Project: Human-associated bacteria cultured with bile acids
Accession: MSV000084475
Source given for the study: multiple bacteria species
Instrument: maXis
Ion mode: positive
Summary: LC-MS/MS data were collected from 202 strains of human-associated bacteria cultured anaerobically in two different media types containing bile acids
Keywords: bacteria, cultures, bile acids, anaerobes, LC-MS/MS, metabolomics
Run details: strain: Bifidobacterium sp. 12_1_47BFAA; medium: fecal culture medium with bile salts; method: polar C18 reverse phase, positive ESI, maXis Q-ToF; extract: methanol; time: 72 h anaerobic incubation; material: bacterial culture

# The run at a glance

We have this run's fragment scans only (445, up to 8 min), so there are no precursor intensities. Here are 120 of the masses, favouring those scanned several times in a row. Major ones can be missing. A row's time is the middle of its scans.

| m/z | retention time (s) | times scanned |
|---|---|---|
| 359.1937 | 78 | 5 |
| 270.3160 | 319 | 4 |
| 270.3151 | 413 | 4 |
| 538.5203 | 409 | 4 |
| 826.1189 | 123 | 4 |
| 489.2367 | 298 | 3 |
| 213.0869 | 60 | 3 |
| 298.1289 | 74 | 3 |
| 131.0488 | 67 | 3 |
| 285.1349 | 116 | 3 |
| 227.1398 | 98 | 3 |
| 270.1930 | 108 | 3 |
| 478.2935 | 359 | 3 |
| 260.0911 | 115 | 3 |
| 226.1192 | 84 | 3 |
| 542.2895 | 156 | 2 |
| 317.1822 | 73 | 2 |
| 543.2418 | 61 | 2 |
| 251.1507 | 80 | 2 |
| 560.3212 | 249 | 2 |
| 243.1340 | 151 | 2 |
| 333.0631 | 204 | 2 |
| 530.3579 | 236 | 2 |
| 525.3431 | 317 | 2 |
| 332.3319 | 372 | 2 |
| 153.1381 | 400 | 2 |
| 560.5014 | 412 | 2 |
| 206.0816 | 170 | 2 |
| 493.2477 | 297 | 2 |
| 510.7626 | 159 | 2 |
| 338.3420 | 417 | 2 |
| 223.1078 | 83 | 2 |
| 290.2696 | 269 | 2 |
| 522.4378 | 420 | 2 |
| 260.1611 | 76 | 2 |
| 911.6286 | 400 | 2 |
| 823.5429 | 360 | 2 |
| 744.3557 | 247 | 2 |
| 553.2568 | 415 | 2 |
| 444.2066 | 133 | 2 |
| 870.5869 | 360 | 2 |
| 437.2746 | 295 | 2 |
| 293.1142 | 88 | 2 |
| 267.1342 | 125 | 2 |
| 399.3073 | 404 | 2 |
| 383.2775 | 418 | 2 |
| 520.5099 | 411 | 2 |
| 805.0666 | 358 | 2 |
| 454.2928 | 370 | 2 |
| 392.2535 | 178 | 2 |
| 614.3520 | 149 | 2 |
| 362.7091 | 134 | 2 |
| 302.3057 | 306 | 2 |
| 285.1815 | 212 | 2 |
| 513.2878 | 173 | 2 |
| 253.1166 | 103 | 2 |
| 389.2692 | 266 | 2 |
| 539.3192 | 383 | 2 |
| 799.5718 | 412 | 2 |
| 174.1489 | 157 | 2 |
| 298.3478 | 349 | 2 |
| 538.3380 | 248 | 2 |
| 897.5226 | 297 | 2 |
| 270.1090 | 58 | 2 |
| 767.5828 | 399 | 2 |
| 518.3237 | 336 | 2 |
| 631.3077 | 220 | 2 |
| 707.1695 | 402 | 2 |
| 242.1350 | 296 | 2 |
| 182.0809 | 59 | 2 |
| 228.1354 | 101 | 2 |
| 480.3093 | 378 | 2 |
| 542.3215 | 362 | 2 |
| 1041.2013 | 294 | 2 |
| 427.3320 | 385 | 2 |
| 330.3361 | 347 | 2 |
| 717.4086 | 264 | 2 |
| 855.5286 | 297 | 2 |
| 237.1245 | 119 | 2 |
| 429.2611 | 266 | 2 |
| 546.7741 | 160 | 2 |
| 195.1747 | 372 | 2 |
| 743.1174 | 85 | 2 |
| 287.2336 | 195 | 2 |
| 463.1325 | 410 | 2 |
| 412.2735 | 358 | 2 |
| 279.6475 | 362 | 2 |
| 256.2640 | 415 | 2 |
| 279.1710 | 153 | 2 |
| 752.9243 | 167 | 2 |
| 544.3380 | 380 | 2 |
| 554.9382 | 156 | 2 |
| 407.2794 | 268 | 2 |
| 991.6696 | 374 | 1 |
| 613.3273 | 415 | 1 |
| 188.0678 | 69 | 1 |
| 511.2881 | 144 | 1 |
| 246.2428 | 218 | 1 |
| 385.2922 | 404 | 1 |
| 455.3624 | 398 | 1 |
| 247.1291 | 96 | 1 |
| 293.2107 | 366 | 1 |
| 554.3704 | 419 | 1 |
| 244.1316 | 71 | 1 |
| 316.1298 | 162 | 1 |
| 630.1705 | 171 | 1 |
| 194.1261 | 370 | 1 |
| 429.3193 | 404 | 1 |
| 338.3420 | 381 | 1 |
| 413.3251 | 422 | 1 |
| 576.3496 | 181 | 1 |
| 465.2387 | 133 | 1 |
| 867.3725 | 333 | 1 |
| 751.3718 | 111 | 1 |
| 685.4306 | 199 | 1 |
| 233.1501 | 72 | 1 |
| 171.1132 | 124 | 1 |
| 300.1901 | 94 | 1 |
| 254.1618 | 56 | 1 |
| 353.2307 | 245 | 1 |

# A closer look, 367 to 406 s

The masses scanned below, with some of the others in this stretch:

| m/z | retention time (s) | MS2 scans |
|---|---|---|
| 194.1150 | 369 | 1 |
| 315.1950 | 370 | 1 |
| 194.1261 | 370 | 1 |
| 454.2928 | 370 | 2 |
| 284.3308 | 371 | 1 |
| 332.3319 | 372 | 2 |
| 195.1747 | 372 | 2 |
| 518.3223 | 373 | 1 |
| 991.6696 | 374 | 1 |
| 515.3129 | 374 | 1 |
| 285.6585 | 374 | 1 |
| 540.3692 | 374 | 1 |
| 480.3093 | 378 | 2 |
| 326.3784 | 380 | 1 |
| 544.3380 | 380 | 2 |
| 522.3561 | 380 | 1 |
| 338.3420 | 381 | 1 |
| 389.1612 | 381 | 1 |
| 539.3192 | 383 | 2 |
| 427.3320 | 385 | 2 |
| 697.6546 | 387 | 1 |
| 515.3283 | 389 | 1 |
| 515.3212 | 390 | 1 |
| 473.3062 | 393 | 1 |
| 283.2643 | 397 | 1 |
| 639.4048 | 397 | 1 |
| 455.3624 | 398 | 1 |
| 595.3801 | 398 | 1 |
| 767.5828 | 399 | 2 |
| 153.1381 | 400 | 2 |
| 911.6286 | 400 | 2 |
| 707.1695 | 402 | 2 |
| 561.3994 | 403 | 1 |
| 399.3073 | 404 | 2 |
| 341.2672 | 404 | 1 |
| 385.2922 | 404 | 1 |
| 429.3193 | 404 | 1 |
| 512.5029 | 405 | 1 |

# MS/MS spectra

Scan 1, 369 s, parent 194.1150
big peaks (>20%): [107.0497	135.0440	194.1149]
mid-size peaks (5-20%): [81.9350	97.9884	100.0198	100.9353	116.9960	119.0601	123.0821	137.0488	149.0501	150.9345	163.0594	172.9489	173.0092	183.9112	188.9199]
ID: Low-mass fragments fit 119.0601 C7H7N2+.

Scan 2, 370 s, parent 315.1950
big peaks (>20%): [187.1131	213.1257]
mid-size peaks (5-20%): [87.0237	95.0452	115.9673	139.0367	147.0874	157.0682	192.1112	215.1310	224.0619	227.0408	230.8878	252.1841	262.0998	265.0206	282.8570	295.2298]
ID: Likely formula C20H26O3 ([M+H]+, ion C20H27O3+).

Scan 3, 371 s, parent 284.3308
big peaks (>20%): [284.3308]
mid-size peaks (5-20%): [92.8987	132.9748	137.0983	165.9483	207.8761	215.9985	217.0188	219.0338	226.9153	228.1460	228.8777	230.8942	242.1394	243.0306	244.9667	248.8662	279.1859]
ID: Tentative composition C19H42N+.

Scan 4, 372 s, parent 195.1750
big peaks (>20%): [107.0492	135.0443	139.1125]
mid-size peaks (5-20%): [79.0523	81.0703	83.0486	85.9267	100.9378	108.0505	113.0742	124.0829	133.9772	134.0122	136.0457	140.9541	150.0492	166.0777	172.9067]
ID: Likely formula C13H22O ([M+H]+, ion C13H23O+).

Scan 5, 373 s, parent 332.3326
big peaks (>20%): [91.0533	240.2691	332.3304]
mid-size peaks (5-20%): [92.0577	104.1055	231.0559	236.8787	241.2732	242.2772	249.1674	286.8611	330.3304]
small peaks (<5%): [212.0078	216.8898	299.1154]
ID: Likely Benzyl-dimethyl-tetradecylammonium, CCCCCCCCCCCCCC[N+](C)(C)Cc1ccccc1 or a close isomer (C23H42N, [M]+). This scan alone may not settle the call.
Peaks: 332.3304: precursor; 240.2691: C16H34N+ loss of C7H8; 91.0533: C7H7+
Candidates for C23H42N [M]+, with the chance of each: Benzyl-dimethyl-tetradecylammonium, CCCCCCCCCCCCCC[N+](C)(C)Cc1ccccc1 35%; benzyl-dodecyl-methyl-propylazanium, CCCCCCCCCCCC[N+](C)(CCC)Cc1ccccc1 3%; not listed 62%

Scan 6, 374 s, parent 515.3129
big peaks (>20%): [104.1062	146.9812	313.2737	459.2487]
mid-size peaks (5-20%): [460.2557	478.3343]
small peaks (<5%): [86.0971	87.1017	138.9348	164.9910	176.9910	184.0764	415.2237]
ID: Losses from the precursor: C4H8 to 459.2487. Low-mass fragments fit 104.1062 C5H14NO+. Tentative formulas, best first: C29H43N2O6+, score 0.10.

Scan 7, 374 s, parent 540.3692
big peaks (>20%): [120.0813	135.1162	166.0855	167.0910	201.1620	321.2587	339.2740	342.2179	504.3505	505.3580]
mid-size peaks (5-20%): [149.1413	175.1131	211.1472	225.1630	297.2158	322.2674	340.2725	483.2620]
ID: Likely Phe-DCA, CC(CCC(=O)NC(Cc1ccccc1)C(=O)O)C1CCC2C3CCC4CC(O)CCC4(C)C3CC(O)C12C or a close isomer (C33H49NO5, [M+H]+).

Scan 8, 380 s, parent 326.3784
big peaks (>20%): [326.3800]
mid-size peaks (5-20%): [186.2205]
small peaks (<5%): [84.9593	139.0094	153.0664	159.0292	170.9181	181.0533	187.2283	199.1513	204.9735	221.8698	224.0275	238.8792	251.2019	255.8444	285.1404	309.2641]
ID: [M]+ of C22H48N; a weak lead is Didecyl-dimethylammonium, CCCCCCCCCC[N+](C)(C)CCCCCCCCCC or something close to it.

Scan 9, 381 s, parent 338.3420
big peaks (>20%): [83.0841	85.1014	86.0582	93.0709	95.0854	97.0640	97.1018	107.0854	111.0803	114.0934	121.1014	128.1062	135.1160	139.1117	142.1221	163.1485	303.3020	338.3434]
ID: Likely formula C22H43NO ([M+H]+, ion C22H44NO+).
Peaks: 338.3434: precursor; 163.1485: C12H19+; 142.1221: C8H16NO+ loss of C14H28; 139.1117: C9H15O+ loss of C13H29N; 135.1160: C10H15+; 128.1062: C7H14NO+; 121.1014: C9H13+; 111.0803: C7H11O+; 107.0854: C8H11+; 97.1018: C7H13+; 97.0640: C6H9O+; 95.0854: C7H11+; 85.1014: C6H13+

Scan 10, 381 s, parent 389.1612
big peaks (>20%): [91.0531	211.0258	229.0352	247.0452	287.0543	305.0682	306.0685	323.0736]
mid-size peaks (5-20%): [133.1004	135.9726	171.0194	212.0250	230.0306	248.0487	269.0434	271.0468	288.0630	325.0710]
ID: Low-mass fragments fit 133.1004 C10H13+.

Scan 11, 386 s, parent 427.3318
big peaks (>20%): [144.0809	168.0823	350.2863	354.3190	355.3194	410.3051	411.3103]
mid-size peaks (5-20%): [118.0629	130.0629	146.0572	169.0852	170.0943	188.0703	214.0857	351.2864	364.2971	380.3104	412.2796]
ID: Tentative composition C27H43N2O2+. This scan alone may not settle the call.

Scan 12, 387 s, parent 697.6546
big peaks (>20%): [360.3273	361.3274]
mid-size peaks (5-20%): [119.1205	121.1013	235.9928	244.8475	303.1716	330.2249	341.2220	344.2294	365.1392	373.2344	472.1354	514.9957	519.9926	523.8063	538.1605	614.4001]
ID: Tentative composition C44H86N2NaO2+. This scan alone may not settle the call.

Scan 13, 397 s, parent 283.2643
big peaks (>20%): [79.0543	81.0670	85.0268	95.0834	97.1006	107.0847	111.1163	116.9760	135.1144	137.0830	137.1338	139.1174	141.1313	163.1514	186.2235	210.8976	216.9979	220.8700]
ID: Tentative composition C18H35O2+. Much of the strong signal is not assigned to this ion.

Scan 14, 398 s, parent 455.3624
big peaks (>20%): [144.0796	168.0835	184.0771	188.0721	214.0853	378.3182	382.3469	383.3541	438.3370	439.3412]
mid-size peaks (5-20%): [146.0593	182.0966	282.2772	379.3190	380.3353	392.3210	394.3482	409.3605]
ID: Tentative composition C29H47N2O2+. This scan alone may not settle the call.

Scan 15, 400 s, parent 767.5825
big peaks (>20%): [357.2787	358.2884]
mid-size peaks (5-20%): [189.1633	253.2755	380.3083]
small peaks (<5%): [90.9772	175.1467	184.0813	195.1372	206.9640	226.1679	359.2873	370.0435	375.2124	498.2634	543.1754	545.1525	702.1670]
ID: Likely CC(CCC(=O)OC1CCC2(C)C(C1)CC(O)C1C2CCC2(C)C(C(C)CCC(=O)O)CCC12)C1CCC2C3CC(O)C4CC(O)CCC4(C)C3CCC12C or a close isomer (C48H78O7, [M+H]+). Class: Steroids and steroid derivatives.
Peaks: 375.2124: C29H27+; 358.2884: C24H38O2+•; 357.2787: C24H37O2+; 195.1372: C12H19O2+; 189.1633: C14H21+

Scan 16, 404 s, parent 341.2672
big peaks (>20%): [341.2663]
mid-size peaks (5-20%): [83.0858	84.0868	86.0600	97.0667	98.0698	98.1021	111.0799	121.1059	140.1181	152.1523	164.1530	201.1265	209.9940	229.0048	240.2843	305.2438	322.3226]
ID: Tentative composition C20H37O4+. This scan alone may not settle the call.

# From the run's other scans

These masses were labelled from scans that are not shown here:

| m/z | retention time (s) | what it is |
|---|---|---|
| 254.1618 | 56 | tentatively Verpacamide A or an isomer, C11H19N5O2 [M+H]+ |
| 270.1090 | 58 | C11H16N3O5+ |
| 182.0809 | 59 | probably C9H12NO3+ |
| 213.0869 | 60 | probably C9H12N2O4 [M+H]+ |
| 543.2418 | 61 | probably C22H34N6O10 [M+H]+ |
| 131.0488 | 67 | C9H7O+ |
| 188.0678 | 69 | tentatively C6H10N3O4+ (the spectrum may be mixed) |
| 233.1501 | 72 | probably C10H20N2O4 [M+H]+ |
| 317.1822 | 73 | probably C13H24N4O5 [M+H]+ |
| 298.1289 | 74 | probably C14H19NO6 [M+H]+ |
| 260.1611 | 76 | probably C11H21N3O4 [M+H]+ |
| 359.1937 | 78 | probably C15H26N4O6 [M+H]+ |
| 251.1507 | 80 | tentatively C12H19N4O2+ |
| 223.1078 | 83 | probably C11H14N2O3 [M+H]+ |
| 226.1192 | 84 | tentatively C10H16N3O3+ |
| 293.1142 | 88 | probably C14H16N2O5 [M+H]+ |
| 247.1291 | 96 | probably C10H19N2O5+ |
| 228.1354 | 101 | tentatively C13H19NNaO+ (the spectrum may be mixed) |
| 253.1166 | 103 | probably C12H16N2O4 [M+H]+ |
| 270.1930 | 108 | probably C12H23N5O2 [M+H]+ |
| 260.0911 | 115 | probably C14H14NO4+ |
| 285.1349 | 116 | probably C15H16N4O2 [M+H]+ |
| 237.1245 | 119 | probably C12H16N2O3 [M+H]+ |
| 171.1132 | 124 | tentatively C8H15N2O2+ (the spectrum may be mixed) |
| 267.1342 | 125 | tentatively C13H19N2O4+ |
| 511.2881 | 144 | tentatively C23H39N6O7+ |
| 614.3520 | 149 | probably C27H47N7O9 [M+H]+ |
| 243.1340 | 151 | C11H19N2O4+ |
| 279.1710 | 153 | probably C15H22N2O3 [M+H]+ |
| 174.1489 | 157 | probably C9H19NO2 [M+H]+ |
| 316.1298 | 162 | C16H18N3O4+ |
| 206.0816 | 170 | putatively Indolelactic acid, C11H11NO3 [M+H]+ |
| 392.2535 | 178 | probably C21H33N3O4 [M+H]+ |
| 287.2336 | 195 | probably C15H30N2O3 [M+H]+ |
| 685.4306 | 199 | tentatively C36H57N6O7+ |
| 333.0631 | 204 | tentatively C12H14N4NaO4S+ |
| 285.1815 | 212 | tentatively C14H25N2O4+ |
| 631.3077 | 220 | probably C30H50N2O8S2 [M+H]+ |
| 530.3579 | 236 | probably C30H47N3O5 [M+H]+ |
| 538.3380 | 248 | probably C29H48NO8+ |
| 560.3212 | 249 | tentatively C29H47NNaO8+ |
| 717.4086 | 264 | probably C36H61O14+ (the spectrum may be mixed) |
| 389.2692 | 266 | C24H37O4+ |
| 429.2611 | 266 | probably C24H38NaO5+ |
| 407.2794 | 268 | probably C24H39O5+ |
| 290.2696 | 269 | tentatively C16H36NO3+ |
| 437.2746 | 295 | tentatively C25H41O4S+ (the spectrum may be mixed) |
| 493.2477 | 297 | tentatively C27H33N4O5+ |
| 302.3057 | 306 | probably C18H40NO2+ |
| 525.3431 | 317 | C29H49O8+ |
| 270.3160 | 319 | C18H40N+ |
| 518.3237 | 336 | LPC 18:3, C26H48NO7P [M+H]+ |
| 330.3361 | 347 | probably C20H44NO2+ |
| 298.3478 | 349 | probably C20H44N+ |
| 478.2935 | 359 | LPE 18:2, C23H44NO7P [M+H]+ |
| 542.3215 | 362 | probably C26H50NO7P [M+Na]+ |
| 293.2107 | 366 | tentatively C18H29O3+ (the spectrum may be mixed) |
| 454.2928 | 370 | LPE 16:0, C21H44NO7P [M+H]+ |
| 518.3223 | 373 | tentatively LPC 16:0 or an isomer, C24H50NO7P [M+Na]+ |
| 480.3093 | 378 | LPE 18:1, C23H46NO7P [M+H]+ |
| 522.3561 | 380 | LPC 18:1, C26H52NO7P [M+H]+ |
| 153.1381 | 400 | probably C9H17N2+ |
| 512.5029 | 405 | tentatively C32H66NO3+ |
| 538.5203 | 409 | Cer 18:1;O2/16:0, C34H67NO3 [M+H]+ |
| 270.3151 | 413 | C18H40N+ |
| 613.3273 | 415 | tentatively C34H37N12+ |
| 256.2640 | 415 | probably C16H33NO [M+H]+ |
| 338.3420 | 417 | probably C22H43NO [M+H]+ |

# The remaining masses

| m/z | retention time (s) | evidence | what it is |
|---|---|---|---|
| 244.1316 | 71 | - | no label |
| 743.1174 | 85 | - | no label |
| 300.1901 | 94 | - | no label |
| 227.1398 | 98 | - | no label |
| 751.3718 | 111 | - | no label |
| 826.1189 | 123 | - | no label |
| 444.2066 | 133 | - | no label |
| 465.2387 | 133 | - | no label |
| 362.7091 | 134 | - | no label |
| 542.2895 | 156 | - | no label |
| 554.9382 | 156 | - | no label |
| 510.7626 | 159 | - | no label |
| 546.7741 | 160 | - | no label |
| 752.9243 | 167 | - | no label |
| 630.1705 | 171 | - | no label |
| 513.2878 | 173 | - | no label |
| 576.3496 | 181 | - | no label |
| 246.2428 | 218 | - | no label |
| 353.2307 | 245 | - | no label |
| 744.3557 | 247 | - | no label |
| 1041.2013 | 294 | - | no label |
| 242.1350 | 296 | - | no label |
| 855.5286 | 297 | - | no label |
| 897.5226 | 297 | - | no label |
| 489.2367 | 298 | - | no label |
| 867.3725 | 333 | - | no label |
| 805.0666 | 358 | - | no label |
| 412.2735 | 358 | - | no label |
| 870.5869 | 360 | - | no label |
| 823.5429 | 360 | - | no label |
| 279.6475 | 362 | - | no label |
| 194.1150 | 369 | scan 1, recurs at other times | no label (perhaps background, or a peak's tail) |
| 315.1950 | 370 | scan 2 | probably C20H26O3 [M+H]+ |
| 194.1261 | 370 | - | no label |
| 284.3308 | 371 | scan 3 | tentatively C19H42N+ |
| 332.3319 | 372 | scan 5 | likely Benzyl-dimethyl-tetradecylammonium or an isomer, C23H42N [M]+, usually a lab contaminant |
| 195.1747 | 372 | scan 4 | probably C13H22O [M+H]+ |
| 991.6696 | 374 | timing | probably [2M+H]+ of the molecule that gives 518.3223 (tentatively LPC 16:0 or an isomer) |
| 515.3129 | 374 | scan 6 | no label |
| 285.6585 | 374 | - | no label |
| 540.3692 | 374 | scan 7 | likely Phe-DCA or an isomer, C33H49NO5 [M+H]+ |
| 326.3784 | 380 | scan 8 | tentatively Didecyl-dimethylammonium or an isomer, C22H48N [M]+, usually a lab contaminant |
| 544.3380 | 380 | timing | probably [M+Na]+ of the molecule that gives 522.3561 (LPC 18:1) |
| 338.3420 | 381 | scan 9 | probably C22H43NO [M+H]+ |
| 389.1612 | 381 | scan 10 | no label |
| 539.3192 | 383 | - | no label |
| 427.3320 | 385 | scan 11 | tentatively C27H43N2O2+ |
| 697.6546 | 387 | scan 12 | tentatively C44H86N2NaO2+ |
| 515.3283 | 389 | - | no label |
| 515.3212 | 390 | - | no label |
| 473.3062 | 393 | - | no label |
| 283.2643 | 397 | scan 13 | tentatively C18H35O2+ (the spectrum may be mixed) |
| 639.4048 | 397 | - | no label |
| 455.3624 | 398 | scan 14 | tentatively C29H47N2O2+ |
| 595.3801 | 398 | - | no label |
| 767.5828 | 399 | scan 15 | likely CC(CCC(=O)OC1CCC2(C)C(C1)CC(O)C1C2CCC2(C)C(C(C)CCC(=O)O)CCC12)C1CCC2C3CC(O)C4CC(O)CCC4(C)C3CCC12C or an isomer, C48H78O7 [M+H]+ |
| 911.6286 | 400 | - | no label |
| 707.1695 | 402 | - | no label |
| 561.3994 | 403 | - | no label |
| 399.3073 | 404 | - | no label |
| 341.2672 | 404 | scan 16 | tentatively C20H37O4+ |
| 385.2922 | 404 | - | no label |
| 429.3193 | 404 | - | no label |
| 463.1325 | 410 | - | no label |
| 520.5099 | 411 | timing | probably [M+H-H2O]+ of the molecule that gives 538.5203 (Cer 18:1;O2/16:0) |
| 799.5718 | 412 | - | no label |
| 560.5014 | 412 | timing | probably [M+Na]+ of the molecule that gives 538.5203 (Cer 18:1;O2/16:0) |
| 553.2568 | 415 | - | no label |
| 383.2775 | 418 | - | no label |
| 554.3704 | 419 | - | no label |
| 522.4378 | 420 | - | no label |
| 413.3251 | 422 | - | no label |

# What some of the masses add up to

- At 373 s, 2 masses probably come from one molecule, tentatively LPC 16:0 or an isomer (C24H50NO7P): 518.3223 [M+Na]+ and 991.6696 [2M+H]+.
- At 380 s, 2 masses probably come from one molecule, LPC 18:1 (C26H52NO7P): 522.3561 [M+H]+ and 544.3380 [M+Na]+.
- At 409 s, 3 masses probably come from one molecule, Cer 18:1;O2/16:0 (C34H67NO3): 538.5203 [M+H]+, 560.5014 [M+Na]+ and 520.5099 [M+H-H2O]+.